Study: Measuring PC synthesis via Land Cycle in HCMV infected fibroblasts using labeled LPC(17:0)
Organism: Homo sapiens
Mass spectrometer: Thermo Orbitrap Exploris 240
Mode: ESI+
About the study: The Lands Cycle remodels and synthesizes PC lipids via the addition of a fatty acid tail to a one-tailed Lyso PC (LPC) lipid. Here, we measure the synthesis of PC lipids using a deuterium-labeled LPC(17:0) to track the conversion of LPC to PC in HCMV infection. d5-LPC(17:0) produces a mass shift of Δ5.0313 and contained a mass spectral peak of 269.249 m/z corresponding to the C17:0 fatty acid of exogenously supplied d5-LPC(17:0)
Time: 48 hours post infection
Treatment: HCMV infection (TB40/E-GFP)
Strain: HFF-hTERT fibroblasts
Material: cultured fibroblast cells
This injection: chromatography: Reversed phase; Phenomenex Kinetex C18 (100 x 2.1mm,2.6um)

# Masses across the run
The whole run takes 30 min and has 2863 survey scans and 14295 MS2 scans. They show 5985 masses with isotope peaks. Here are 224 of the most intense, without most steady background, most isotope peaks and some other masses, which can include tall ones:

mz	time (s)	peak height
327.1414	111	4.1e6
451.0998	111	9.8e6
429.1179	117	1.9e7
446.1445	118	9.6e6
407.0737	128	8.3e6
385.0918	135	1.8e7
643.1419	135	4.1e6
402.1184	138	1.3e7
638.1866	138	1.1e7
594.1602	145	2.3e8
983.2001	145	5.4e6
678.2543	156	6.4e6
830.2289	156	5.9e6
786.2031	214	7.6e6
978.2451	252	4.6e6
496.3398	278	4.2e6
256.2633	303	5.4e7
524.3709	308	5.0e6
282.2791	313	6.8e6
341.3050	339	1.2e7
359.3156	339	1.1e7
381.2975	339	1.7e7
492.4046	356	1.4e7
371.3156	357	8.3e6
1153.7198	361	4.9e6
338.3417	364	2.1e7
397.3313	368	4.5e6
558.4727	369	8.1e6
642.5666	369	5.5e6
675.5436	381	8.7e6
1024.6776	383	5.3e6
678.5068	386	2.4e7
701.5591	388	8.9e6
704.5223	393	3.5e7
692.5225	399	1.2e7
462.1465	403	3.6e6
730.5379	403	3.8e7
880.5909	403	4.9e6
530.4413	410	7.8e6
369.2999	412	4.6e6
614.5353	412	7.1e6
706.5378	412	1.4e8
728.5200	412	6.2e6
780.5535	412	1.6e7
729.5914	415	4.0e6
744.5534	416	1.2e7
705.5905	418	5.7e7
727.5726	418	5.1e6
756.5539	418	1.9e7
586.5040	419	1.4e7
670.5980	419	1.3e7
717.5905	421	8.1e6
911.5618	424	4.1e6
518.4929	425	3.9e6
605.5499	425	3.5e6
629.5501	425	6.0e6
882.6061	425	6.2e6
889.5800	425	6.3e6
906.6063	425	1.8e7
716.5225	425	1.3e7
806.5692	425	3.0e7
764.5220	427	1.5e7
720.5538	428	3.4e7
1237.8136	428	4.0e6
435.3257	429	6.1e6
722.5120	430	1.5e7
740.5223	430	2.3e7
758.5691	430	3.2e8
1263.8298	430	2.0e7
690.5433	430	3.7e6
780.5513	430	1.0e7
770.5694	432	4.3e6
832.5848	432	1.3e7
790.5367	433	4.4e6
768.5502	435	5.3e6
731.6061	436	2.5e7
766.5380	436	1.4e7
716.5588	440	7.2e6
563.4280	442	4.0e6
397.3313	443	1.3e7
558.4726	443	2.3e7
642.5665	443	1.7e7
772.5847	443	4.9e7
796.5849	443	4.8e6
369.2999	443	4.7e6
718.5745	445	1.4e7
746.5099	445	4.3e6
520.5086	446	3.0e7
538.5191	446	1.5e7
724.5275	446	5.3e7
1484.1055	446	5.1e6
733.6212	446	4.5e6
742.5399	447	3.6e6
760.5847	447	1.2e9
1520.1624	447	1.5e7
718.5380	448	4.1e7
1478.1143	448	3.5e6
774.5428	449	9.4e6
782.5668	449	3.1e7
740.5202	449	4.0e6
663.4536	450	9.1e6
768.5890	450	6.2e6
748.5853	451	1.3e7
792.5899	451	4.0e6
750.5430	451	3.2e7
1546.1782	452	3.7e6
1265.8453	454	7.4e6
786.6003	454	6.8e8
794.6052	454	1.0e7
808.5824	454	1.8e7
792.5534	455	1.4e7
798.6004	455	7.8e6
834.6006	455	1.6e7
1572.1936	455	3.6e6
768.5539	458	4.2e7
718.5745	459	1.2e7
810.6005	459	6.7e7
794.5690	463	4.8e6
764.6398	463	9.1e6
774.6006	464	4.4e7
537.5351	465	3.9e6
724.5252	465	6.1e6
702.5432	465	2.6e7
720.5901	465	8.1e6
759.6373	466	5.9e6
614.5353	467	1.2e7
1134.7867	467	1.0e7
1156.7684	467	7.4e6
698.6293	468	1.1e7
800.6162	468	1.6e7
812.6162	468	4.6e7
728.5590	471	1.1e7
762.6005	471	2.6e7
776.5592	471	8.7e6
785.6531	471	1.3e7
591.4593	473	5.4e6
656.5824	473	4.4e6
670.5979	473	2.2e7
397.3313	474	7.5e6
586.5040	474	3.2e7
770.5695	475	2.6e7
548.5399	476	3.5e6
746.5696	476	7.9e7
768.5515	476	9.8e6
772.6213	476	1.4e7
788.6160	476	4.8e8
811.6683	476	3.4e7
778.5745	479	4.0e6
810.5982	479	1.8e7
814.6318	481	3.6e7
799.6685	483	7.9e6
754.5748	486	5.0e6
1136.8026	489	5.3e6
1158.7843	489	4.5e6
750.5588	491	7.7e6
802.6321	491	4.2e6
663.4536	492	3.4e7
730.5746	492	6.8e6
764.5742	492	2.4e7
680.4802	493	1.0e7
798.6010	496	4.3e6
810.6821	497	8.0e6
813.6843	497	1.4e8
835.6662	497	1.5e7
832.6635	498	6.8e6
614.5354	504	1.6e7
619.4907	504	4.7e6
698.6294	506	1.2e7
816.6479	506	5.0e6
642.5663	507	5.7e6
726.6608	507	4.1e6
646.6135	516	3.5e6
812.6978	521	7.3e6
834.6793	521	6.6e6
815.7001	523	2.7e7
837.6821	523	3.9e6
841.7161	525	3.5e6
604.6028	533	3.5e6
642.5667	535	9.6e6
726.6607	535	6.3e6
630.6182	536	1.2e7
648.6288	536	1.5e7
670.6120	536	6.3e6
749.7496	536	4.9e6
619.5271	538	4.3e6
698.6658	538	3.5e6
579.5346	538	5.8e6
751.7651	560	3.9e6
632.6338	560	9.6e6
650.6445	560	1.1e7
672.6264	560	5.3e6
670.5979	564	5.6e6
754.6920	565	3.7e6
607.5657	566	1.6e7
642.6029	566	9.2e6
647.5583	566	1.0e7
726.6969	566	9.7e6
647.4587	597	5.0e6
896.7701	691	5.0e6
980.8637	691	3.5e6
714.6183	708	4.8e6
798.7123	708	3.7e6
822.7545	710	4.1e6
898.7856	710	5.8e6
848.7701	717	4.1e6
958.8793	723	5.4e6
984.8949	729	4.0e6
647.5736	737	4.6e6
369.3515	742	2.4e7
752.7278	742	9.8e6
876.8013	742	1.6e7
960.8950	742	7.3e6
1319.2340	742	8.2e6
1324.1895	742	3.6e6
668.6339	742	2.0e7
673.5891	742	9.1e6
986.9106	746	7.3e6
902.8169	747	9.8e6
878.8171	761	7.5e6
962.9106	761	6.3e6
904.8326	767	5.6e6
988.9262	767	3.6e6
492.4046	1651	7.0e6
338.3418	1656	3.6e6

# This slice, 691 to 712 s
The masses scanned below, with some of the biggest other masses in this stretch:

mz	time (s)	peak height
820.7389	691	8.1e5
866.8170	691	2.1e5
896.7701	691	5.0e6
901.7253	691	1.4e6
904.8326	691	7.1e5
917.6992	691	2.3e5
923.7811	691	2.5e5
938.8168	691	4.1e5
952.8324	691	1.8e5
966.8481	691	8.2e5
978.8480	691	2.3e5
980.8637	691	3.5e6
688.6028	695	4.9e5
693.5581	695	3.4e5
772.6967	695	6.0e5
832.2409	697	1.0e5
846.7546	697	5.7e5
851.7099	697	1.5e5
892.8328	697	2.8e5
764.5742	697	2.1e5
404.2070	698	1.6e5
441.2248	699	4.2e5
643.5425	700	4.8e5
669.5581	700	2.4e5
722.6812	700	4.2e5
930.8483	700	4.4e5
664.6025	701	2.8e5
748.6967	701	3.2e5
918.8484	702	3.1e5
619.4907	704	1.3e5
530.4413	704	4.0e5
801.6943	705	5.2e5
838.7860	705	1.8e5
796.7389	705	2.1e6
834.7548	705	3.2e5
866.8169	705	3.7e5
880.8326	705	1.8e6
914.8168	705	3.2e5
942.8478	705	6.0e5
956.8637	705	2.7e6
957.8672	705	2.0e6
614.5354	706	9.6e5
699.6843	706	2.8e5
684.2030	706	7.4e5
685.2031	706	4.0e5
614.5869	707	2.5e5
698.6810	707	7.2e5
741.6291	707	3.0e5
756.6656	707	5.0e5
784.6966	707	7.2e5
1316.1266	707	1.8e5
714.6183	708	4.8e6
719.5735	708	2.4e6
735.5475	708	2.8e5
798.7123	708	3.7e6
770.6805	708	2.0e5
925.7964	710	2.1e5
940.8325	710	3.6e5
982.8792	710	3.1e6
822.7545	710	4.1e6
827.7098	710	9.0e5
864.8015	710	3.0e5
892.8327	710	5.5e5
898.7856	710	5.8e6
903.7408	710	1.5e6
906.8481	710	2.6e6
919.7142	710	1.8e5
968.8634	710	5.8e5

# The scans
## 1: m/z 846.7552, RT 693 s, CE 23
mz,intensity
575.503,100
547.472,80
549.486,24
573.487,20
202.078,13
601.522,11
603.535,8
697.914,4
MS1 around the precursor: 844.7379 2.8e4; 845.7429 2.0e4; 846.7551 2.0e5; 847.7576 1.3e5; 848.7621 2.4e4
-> triacylglycerol; TG 50:3; C53H96O6; [M+NH4]+. Sum composition; the individual chains are not resolved.
Peak formulas, by exact mass: m/z 603.535 C39H71O4+; m/z 575.503 C37H67O4+; m/z 573.487 C37H65O4+; m/z 549.486 C35H65O4+; m/z 547.472 C35H63O4+; m/z 202.078 C16H10+•

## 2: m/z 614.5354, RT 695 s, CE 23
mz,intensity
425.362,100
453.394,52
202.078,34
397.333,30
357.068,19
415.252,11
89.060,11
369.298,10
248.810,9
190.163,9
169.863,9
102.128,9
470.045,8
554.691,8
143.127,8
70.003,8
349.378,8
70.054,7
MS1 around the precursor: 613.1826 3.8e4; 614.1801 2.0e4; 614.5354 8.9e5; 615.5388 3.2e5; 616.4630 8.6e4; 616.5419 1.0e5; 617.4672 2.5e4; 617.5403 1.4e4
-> C36H72NO6+; most likely C36H68O6 as [M+NH4]+. No structure assigned. Class: Glycerolipids.
Peak formulas, by exact mass: m/z 453.394 C28H53O4+ loss of C8H19NO2; m/z 425.362 C26H49O4+ loss of C10H23NO2

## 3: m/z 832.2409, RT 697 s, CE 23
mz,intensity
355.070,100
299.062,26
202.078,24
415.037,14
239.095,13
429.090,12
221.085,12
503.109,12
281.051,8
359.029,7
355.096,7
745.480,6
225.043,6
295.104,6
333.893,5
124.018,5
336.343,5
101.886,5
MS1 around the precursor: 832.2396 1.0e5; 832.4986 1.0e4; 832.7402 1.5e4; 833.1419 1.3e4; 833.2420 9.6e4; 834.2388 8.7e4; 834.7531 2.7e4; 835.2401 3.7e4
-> Reads as siloxane background ion.

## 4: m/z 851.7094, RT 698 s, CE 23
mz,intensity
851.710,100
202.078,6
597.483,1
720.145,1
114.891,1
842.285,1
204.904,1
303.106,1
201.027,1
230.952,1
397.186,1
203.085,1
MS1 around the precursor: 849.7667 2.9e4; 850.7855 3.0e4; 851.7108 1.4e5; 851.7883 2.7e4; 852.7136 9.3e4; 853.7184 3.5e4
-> Appears at about the same time as scan 1, and together they fit one molecule, C53H96O6, as [M+NH4]+ there and [M+Na]+ here. So this ion is probably C53H96NaO6+.

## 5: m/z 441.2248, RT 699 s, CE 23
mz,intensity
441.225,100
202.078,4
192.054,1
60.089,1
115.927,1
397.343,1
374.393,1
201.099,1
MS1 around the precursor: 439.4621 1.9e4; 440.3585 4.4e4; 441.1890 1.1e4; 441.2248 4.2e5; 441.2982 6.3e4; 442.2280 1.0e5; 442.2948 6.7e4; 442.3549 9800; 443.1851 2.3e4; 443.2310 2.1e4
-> Ion formula probably C24H34NaO6+. This ion alone may not settle the call.
Peak formulas, by exact mass: m/z 441.225 C24H34NaO6+ precursor; m/z 202.078 C16H10+•; m/z 192.054 C12H9NaO+•

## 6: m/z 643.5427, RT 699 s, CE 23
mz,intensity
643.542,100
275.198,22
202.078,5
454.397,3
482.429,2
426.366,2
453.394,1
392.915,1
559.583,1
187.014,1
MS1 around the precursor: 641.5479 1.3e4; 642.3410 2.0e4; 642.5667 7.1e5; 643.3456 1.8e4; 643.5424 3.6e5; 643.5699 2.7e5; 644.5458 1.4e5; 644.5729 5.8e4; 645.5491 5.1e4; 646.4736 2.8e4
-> Likely the lipid CE 16:2 (C43H72O2, [M+Na]+). A better scan would help confirm this.
Peak formulas, by exact mass: m/z 643.542 C43H72NaO2+ precursor; m/z 275.198 C16H28NaO2+

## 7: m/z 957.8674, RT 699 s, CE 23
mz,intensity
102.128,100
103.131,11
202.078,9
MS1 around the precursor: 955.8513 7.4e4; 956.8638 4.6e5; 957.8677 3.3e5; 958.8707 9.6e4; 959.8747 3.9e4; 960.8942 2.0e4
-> Ion formula C61H114NO6+; adduct and structure open. Class: Glycerolipids. What was isolated is the M+1 isotope of that ion.

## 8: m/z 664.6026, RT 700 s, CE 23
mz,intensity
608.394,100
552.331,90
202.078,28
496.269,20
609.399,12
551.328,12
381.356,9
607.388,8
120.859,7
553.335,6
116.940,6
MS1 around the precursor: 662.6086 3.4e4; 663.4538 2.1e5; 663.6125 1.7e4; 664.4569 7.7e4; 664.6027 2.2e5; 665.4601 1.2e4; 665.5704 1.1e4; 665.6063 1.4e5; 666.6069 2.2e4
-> Ion formula probably C45H78NO2+. This ion alone may not settle the call. Some main peaks are unassigned, so the spectrum may be mixed.

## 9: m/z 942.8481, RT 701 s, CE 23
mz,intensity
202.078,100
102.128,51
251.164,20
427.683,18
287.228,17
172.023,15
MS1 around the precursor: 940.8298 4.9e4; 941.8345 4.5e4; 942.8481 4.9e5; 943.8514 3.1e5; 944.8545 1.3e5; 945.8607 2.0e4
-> Ion formula probably C60H112NO6+.
Peak formulas, by exact mass: m/z 251.164 C15H23O3+; m/z 202.078 C16H10+•; m/z 172.023 C6H6NO5+

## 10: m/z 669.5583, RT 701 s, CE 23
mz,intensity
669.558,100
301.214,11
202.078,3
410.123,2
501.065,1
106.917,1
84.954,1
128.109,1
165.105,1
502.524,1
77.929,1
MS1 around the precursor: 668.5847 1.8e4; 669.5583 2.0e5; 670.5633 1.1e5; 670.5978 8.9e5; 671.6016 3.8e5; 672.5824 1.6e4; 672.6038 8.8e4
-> Ion formula C45H74NaO2+; adduct and structure open. A better scan would help confirm this.

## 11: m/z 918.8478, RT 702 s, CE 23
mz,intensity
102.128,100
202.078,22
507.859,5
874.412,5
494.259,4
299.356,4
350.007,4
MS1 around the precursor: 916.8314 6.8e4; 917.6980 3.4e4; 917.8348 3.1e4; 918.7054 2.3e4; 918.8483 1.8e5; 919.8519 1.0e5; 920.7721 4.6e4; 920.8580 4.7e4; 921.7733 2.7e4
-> Ion formula probably C58H112NO6+. Class: Glycerolipids.

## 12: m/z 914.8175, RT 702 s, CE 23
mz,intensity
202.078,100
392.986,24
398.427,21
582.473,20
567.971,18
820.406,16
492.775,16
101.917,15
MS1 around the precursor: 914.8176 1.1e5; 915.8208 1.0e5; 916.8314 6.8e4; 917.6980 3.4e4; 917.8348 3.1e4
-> Ion formula probably C58H108NO6+.
Peak formulas, by exact mass: m/z 582.473 C34H64NO6+; m/z 202.078 C16H10+•

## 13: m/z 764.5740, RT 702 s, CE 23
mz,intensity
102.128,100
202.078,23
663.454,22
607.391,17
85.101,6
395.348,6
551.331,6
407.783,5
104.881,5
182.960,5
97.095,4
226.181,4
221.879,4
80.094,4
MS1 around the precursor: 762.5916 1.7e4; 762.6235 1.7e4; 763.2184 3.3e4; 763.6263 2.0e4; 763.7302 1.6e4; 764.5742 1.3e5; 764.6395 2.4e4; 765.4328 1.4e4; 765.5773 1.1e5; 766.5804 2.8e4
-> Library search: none. No confident formula.

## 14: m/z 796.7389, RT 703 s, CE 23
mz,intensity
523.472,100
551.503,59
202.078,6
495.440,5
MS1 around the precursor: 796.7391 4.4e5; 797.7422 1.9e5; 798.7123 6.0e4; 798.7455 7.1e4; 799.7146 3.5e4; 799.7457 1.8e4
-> Level 3: TG 46:0 | C49H94O6 | [M+NH4]+.
Peak formulas, by exact mass: m/z 551.503 C35H67O4+; m/z 523.472 C33H63O4+; m/z 495.440 C31H59O4+

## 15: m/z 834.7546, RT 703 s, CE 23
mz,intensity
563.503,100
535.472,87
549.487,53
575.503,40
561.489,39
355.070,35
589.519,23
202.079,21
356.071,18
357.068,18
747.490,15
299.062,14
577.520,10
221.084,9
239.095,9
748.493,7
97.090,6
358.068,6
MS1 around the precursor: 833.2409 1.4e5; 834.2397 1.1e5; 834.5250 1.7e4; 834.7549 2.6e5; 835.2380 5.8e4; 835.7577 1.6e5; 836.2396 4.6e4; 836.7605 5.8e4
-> Lipid: TG 49:2 (C52H96O6, [M+NH4]+).
Peak formulas, by exact mass: m/z 589.519 C38H69O4+; m/z 577.520 C37H69O4+; m/z 575.503 C37H67O4+; m/z 563.503 C36H67O4+; m/z 561.489 C36H65O4+; m/z 549.487 C35H65O4+; m/z 535.472 C34H63O4+

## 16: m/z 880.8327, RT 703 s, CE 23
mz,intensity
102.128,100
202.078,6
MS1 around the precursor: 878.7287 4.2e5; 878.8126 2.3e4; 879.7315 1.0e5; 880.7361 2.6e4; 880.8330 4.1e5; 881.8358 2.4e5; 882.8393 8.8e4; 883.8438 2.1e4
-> Ion formula probably C55H110NO6+.

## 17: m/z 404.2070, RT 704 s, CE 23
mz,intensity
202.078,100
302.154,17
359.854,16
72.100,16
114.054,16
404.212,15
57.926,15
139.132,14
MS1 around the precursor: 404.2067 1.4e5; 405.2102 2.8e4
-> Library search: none. Formula candidates: C22H30NO6+, score 0.24.

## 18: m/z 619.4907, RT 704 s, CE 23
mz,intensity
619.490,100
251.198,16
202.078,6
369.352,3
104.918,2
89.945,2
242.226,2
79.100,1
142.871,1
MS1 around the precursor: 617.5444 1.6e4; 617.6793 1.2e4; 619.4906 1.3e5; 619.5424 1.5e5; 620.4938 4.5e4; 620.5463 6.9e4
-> Ion formula probably C36H68NaO6+.
Peak formulas, by exact mass: m/z 619.490 C36H68NaO6+ precursor; m/z 251.198 C14H28NaO2+

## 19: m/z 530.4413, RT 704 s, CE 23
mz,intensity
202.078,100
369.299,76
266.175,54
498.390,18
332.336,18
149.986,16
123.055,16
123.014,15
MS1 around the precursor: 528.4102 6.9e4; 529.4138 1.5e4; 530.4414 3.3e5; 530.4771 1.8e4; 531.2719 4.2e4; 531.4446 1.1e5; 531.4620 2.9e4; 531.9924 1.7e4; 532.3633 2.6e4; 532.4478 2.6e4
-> Ion formula probably C30H60NO6+.

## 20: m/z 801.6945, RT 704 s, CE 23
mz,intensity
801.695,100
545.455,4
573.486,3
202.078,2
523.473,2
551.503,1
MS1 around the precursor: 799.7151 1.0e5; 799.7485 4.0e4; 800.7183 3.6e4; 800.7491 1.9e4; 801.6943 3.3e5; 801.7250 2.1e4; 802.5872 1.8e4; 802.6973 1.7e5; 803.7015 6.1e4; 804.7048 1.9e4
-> Appears at about the same time as scan 14, and the two masses fit one molecule, C49H94O6, as [M+NH4]+ there and [M+Na]+ here. That would make the ion C49H94NaO6+.
Peak formulas, by exact mass: m/z 801.695 C49H94NaO6+ precursor; m/z 573.486 C35H66NaO4+; m/z 551.503 C35H67O4+; m/z 545.455 C33H62NaO4+; m/z 523.473 C33H63O4+

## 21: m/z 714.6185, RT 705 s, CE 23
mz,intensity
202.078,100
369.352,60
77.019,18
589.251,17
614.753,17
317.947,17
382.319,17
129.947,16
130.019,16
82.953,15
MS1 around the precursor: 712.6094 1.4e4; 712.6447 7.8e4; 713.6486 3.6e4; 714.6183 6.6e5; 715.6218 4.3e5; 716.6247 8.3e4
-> CE 22:6, C49H76O2, [M+NH4]+; cholesteryl ester by its class-specific fragments.
Peak formulas, by exact mass: m/z 369.352 C27H45+; m/z 202.078 C16H10+•

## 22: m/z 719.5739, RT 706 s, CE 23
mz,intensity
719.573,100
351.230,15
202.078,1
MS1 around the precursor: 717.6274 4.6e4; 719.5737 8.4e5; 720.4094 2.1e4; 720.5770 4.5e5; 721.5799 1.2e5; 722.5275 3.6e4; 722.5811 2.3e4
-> Appears at about the same time as scan 21, and the two masses fit one molecule, C49H76O2, as [M+NH4]+ there and [M+Na]+ here. A weak lead: CE 22:6, C49H76O2, [M+Na]+. This ion alone may not settle the call.
Peak formulas, by exact mass: m/z 719.573 C49H76NaO2+ precursor; m/z 351.230 C22H32NaO2+

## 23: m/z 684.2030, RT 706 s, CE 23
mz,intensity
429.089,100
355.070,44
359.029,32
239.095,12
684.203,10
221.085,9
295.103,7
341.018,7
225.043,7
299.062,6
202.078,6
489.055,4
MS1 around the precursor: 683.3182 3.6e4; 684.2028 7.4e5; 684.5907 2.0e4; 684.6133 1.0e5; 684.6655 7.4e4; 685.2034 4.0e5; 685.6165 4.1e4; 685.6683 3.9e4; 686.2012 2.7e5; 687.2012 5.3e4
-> Reads as siloxane background ion.

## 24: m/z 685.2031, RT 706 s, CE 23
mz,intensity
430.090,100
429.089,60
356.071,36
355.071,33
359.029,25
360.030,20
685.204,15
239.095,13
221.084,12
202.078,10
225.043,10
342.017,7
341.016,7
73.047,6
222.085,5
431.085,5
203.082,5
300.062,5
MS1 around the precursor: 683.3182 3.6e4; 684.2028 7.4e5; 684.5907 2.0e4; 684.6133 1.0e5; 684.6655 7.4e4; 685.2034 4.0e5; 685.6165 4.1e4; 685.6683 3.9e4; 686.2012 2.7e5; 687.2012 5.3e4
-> Reads as siloxane background ion.

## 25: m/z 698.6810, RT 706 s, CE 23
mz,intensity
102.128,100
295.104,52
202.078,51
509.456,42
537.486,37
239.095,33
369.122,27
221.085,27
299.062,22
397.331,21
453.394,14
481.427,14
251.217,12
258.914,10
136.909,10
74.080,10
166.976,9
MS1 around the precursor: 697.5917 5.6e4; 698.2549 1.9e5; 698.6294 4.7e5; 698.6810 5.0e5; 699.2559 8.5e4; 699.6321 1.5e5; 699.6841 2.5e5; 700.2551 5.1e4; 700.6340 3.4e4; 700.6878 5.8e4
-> Ion formula probably C47H88NO2+. The spectrum may be mixed.

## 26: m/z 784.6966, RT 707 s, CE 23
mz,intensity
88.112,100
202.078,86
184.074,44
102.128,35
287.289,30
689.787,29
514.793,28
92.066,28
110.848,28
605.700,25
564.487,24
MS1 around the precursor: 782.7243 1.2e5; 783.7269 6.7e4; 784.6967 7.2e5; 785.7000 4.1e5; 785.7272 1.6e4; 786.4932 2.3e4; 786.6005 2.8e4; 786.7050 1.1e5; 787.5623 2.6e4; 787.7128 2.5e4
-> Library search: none. No confident formula.

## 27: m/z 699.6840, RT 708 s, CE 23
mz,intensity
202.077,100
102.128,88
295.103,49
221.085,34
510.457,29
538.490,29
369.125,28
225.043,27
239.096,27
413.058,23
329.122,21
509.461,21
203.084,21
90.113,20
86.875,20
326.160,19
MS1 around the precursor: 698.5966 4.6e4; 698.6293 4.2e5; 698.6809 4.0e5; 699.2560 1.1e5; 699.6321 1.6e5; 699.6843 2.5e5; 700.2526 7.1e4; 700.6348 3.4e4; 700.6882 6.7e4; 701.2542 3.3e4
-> Ion formula probably C47H88NO2+. What was isolated is the M+1 isotope of that ion. The spectrum may be mixed.

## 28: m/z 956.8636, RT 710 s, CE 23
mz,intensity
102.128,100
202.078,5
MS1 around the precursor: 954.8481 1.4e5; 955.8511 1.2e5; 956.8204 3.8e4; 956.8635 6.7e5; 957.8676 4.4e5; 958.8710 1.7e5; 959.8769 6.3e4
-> Ion formula probably C61H114NO6+.

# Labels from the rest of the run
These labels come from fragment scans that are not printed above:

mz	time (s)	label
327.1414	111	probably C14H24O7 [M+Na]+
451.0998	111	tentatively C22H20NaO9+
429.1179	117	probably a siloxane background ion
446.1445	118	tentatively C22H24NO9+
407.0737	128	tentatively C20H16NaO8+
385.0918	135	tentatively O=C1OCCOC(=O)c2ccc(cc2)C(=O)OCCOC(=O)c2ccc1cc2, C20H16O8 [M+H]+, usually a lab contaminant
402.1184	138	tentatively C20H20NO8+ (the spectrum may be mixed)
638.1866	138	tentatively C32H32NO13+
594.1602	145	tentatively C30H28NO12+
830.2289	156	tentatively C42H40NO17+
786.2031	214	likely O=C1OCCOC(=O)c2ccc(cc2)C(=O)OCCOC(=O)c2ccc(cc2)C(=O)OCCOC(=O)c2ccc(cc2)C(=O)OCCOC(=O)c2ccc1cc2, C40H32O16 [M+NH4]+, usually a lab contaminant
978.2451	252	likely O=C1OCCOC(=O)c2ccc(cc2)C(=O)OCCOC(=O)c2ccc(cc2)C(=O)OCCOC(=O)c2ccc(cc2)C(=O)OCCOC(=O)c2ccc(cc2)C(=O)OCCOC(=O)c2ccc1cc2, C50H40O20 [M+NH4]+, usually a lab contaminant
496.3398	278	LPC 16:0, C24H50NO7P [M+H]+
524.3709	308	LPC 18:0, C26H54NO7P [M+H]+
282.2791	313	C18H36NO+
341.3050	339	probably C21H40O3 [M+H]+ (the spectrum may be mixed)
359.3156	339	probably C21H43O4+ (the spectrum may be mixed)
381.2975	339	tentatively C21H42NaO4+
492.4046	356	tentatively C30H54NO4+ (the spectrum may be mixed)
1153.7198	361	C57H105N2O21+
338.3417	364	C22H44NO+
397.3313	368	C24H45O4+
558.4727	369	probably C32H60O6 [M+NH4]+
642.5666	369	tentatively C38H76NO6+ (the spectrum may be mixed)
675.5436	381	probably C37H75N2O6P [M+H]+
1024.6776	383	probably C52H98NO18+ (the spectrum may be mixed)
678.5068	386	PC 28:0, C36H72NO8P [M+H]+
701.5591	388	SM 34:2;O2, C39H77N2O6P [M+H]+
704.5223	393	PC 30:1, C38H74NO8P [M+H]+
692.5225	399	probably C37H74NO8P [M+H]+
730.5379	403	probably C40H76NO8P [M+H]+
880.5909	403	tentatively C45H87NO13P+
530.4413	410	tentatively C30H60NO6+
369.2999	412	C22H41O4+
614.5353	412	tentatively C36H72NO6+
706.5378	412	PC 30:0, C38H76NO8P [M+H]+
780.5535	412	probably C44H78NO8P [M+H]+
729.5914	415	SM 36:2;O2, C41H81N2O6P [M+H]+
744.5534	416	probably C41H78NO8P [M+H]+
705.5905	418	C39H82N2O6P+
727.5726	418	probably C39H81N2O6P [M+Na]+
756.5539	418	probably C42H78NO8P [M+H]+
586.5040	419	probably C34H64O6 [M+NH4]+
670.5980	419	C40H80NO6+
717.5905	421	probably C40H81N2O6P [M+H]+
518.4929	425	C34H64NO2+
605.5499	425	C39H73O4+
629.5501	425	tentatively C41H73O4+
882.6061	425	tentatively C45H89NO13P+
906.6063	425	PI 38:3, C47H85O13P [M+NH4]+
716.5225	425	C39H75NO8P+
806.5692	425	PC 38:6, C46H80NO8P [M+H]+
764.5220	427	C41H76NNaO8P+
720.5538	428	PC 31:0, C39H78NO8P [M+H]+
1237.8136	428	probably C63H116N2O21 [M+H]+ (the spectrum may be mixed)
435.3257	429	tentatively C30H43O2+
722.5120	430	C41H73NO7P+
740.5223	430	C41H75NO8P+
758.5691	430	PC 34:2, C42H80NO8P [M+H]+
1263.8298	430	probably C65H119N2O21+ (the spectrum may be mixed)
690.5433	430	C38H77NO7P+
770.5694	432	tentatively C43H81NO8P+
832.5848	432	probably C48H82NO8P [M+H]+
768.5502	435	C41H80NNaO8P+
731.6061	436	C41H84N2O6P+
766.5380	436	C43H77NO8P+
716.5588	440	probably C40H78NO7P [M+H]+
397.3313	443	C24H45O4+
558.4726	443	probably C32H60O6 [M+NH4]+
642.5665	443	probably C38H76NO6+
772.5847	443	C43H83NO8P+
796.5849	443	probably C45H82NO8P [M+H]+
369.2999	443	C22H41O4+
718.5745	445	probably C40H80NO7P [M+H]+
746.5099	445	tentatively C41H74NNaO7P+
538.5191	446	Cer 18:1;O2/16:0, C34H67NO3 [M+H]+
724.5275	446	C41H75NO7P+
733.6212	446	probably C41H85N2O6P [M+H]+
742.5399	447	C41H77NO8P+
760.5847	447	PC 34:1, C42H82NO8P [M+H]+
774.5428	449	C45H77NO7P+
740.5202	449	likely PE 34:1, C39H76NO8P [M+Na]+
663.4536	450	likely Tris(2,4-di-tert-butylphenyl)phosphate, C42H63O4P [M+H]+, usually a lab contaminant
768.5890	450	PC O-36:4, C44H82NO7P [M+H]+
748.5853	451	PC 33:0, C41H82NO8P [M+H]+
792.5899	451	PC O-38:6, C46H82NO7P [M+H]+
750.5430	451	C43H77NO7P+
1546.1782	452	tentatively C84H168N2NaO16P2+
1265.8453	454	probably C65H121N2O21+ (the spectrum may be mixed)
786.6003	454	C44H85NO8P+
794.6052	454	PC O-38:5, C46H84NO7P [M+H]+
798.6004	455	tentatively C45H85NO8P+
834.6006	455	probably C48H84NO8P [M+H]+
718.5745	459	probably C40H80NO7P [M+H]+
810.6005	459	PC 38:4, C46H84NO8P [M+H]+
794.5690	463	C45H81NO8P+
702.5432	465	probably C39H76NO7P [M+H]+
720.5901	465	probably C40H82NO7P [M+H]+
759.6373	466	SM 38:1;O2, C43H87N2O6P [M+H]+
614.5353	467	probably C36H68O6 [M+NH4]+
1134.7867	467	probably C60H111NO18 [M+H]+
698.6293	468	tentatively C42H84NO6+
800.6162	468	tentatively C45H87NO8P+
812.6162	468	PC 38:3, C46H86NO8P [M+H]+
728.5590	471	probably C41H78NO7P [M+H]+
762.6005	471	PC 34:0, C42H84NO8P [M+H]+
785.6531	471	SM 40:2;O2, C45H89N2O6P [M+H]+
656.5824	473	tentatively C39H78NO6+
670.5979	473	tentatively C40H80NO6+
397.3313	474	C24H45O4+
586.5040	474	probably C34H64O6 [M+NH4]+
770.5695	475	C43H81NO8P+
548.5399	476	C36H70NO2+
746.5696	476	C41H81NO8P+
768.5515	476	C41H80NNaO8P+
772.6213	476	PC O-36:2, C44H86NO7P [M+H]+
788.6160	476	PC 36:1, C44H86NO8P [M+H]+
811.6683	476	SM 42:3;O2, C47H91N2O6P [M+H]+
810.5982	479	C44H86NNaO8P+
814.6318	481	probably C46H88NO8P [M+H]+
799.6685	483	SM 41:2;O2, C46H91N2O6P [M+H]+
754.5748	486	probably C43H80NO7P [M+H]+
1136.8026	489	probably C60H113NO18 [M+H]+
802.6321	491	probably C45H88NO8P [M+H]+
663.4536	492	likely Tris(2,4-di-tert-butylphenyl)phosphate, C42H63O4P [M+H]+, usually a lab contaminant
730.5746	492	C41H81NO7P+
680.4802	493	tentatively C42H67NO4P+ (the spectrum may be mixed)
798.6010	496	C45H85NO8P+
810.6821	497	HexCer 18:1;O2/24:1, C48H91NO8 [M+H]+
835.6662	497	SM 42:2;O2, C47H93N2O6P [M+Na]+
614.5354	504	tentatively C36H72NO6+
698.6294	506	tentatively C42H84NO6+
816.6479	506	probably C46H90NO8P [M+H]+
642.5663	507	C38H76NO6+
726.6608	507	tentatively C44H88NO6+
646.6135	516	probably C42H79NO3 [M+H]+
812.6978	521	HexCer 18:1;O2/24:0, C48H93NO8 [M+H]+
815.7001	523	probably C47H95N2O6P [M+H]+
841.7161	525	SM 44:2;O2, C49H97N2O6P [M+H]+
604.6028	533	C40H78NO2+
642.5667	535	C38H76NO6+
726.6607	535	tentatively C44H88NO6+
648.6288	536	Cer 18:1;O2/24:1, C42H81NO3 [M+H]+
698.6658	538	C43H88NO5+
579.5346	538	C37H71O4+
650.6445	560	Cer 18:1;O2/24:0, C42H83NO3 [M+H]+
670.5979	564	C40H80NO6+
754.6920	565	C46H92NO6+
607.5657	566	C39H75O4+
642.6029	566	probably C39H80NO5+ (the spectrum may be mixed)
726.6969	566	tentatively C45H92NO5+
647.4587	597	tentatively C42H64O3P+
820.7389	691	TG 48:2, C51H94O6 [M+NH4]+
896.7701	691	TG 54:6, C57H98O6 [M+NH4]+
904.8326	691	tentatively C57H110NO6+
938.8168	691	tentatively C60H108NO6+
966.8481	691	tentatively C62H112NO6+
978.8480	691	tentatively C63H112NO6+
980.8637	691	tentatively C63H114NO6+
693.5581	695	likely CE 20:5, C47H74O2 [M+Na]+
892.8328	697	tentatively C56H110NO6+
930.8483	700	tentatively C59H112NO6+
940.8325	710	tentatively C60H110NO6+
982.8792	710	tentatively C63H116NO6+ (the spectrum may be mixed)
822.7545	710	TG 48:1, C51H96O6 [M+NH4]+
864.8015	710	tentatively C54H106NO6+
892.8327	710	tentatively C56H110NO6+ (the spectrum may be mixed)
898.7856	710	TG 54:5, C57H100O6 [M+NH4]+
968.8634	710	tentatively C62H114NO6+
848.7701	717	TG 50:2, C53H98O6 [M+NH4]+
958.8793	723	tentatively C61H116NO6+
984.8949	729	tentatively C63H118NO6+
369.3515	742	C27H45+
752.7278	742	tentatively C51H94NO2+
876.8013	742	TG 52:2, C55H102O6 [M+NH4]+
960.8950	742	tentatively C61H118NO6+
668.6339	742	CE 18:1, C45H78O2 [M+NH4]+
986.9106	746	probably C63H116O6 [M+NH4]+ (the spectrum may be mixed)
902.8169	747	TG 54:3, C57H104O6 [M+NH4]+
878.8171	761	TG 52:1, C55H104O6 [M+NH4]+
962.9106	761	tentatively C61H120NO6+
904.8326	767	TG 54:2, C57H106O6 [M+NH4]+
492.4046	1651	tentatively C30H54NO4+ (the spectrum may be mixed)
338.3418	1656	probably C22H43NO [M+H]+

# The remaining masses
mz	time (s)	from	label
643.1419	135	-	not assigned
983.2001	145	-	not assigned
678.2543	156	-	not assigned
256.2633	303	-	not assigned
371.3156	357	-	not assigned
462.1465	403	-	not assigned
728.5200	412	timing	probably [M+Na]+ of the molecule that gives 706.5378 (PC 30:0)
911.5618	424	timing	probably [M+Na]+ of the molecule that gives 906.6063 (PI 38:3)
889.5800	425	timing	probably [M+H]+ of the molecule that gives 906.6063 (PI 38:3)
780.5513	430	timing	probably [M+Na]+ of the molecule that gives 758.5691 (PC 34:2)
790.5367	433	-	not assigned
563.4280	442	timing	probably [M+Na]+ of the molecule that gives 558.4726 (C32H60O6)
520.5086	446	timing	probably [M+H-H2O]+ of the molecule that gives 538.5191 (Cer 18:1;O2/16:0)
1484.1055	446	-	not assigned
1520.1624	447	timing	probably [2M+H]+ of the molecule that gives 760.5847 (PC 34:1)
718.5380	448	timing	probably [M+H]+ of the molecule that gives 740.5202 (likely PE 34:1)
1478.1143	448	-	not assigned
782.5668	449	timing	probably [M+Na]+ of the molecule that gives 760.5847 (PC 34:1)
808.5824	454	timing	probably [M+Na]+ of the molecule that gives 786.6003 (C44H84NO8P)
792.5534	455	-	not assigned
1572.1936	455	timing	probably [2M+H]+ of the molecule that gives 786.6003 (C44H84NO8P)
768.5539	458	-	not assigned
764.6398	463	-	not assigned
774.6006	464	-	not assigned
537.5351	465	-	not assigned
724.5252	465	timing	probably [M+Na]+ of the molecule that gives 702.5432 (C39H76NO7P)
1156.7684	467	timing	probably [M+Na]+ of the molecule that gives 1134.7867 (C60H111NO18)
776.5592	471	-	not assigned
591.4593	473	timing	probably [M+Na]+ of the molecule that gives 586.5040 (C34H64O6)
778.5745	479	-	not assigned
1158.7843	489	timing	probably [M+Na]+ of the molecule that gives 1136.8026 (C60H113NO18)
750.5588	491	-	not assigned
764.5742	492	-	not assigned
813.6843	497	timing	probably [M+H]+ of the molecule that gives 835.6662 (SM 42:2;O2)
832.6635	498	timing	probably [M+Na]+ of the molecule that gives 810.6821 (HexCer 18:1;O2/24:1)
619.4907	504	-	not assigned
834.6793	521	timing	probably [M+Na]+ of the molecule that gives 812.6978 (HexCer 18:1;O2/24:0)
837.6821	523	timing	probably [M+Na]+ of the molecule that gives 815.7001 (C47H95N2O6P)
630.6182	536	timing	probably [M+H-H2O]+ of the molecule that gives 648.6288 (Cer 18:1;O2/24:1)
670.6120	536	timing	probably [M+Na]+ of the molecule that gives 648.6288 (Cer 18:1;O2/24:1)
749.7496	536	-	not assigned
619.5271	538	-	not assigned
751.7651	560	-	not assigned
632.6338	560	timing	probably [M+H-H2O]+ of the molecule that gives 650.6445 (Cer 18:1;O2/24:0)
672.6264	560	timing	probably [M+Na]+ of the molecule that gives 650.6445 (Cer 18:1;O2/24:0)
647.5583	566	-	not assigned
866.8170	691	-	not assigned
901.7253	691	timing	probably [M+Na]+ of the molecule that gives 896.7701 (TG 54:6)
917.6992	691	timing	probably [M+K]+ of the molecule that gives 896.7701 (TG 54:6)
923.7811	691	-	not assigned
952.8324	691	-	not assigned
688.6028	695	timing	probably [M+NH4]+ of the molecule that gives 693.5581 (likely CE 20:5)
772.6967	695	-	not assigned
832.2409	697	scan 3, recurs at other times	probably a siloxane background ion (perhaps background, or a peak's tail)
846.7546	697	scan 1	TG 50:3, C53H96O6 [M+NH4]+
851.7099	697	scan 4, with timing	probably [M+Na]+ of the molecule that gives 846.7546 (TG 50:3)
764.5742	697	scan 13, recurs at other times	not assigned (perhaps background, or a peak's tail)
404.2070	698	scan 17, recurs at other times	not assigned (perhaps background, or a peak's tail)
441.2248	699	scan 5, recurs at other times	tentatively C24H34NaO6+ (perhaps background, or a peak's tail)
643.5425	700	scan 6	likely CE 16:2, C43H72O2 [M+Na]+
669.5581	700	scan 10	probably C45H74NaO2+
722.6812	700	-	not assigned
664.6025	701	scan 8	tentatively C45H78NO2+ (the spectrum may be mixed)
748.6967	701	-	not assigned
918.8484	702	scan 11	tentatively C58H112NO6+
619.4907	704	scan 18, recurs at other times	tentatively C36H68NaO6+ (perhaps background, or a peak's tail)
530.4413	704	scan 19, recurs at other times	tentatively C30H60NO6+ (perhaps background, or a peak's tail)
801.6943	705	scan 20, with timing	probably [M+Na]+ of the molecule that gives 796.7389 (TG 46:0)
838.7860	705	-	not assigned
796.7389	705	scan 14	TG 46:0, C49H94O6 [M+NH4]+
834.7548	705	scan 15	TG 49:2, C52H96O6 [M+NH4]+
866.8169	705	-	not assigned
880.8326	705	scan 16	tentatively C55H110NO6+
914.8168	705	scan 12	tentatively C58H108NO6+
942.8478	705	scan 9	tentatively C60H112NO6+
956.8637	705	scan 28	tentatively C61H114NO6+
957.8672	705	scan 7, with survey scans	probably an isotope peak of 956.8637
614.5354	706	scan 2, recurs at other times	probably C36H68O6 [M+NH4]+ (perhaps background, or a peak's tail)
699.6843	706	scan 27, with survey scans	probably an isotope peak of 698.6810
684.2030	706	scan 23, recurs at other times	probably a siloxane background ion (perhaps background, or a peak's tail)
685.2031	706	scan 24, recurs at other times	probably a siloxane background ion (perhaps background, or a peak's tail)
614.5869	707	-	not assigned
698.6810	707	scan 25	tentatively C47H88NO2+ (the spectrum may be mixed)
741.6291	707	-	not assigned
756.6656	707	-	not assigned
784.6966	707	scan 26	not assigned
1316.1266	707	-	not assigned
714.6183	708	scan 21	CE 22:6, C49H76O2 [M+NH4]+
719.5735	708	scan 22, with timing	probably [M+Na]+ of the molecule that gives 714.6183 (CE 22:6)
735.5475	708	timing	probably [M+K]+ of the molecule that gives 714.6183 (CE 22:6)
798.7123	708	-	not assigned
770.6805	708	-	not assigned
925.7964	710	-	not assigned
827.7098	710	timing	probably [M+Na]+ of the molecule that gives 822.7545 (TG 48:1)
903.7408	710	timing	probably [M+Na]+ of the molecule that gives 898.7856 (TG 54:5)
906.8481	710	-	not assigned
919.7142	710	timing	probably [M+K]+ of the molecule that gives 898.7856 (TG 54:5)
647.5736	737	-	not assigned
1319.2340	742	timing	probably [2M+NH4]+ of the molecule that gives 668.6339 (CE 18:1)
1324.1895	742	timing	probably [2M+Na]+ of the molecule that gives 668.6339 (CE 18:1)
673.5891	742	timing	probably [M+Na]+ of the molecule that gives 668.6339 (CE 18:1)
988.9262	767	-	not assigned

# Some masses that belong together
- At 412 s, 2 masses probably come from one molecule, PC 30:0 (C38H76NO8P): 706.5378 [M+H]+ and 728.5200 [M+Na]+.
- At 425 s, 3 masses probably come from one molecule, PI 38:3 (C47H85O13P): 906.6063 [M+NH4]+, 889.5800 [M+H]+ and 911.5618 [M+Na]+.
- At 430 s, 2 masses probably come from one molecule, PC 34:2 (C42H80NO8P): 758.5691 [M+H]+ and 780.5513 [M+Na]+.
- At 443 s, 2 masses probably come from one molecule, C32H60O6: 558.4726 [M+NH4]+ and 563.4280 [M+Na]+.
- At 446 s, 2 masses probably come from one molecule, Cer 18:1;O2/16:0 (C34H67NO3): 538.5191 [M+H]+ and 520.5086 [M+H-H2O]+.
- At 447 s, 3 masses probably come from one molecule, PC 34:1 (C42H82NO8P): 760.5847 [M+H]+, 782.5668 [M+Na]+ and 1520.1624 [2M+H]+.
- At 449 s, 2 masses probably come from one molecule, likely PE 34:1 (C39H76NO8P): 740.5202 [M+Na]+ and 718.5380 [M+H]+.
- At 454 s, 3 masses probably come from one molecule, C44H84NO8P: 786.6003 [M+H]+, 808.5824 [M+Na]+ and 1572.1936 [2M+H]+.
- At 465 s, 2 masses probably come from one molecule, C39H76NO7P: 702.5432 [M+H]+ and 724.5252 [M+Na]+.
- At 467 s, 2 masses probably come from one molecule, C60H111NO18: 1134.7867 [M+H]+ and 1156.7684 [M+Na]+.
- At 474 s, 2 masses probably come from one molecule, C34H64O6: 586.5040 [M+NH4]+ and 591.4593 [M+Na]+.
- At 489 s, 2 masses probably come from one molecule, C60H113NO18: 1136.8026 [M+H]+ and 1158.7843 [M+Na]+.
- At 497 s, 2 masses probably come from one molecule, SM 42:2;O2 (C47H93N2O6P): 835.6662 [M+Na]+ and 813.6843 [M+H]+.
- At 497 s, 2 masses probably come from one molecule, HexCer 18:1;O2/24:1 (C48H91NO8): 810.6821 [M+H]+ and 832.6635 [M+Na]+.
- At 521 s, 2 masses probably come from one molecule, HexCer 18:1;O2/24:0 (C48H93NO8): 812.6978 [M+H]+ and 834.6793 [M+Na]+.
- At 523 s, 2 masses probably come from one molecule, C47H95N2O6P: 815.7001 [M+H]+ and 837.6821 [M+Na]+.
- At 536 s, 3 masses probably come from one molecule, Cer 18:1;O2/24:1 (C42H81NO3): 648.6288 [M+H]+, 670.6120 [M+Na]+ and 630.6182 [M+H-H2O]+.
- At 560 s, 3 masses probably come from one molecule, Cer 18:1;O2/24:0 (C42H83NO3): 650.6445 [M+H]+, 672.6264 [M+Na]+ and 632.6338 [M+H-H2O]+.
- At 691 s, 3 masses probably come from one molecule, TG 54:6 (C57H98O6): 896.7701 [M+NH4]+, 901.7253 [M+Na]+ and 917.6992 [M+K]+.
- At 695 s, 2 masses probably come from one molecule, likely CE 20:5 (C47H74O2): 693.5581 [M+Na]+ and 688.6028 [M+NH4]+.
- At 697 s, 2 masses probably come from one molecule, TG 50:3 (C53H96O6): 846.7546 [M+NH4]+ and 851.7099 [M+Na]+.
- At 705 s, 2 masses probably come from one molecule, TG 46:0 (C49H94O6): 796.7389 [M+NH4]+ and 801.6943 [M+Na]+.
- At 708 s, 3 masses probably come from one molecule, CE 22:6 (C49H76O2): 714.6183 [M+NH4]+, 719.5735 [M+Na]+ and 735.5475 [M+K]+.
- At 710 s, 3 masses probably come from one molecule, TG 54:5 (C57H100O6): 898.7856 [M+NH4]+, 903.7408 [M+Na]+ and 919.7142 [M+K]+.
- At 710 s, 2 masses probably come from one molecule, TG 48:1 (C51H96O6): 822.7545 [M+NH4]+ and 827.7098 [M+Na]+.
- At 742 s, 4 masses probably come from one molecule, CE 18:1 (C45H78O2): 668.6339 [M+NH4]+, 673.5891 [M+Na]+, 1324.1895 [2M+Na]+ and 1319.2340 [2M+NH4]+.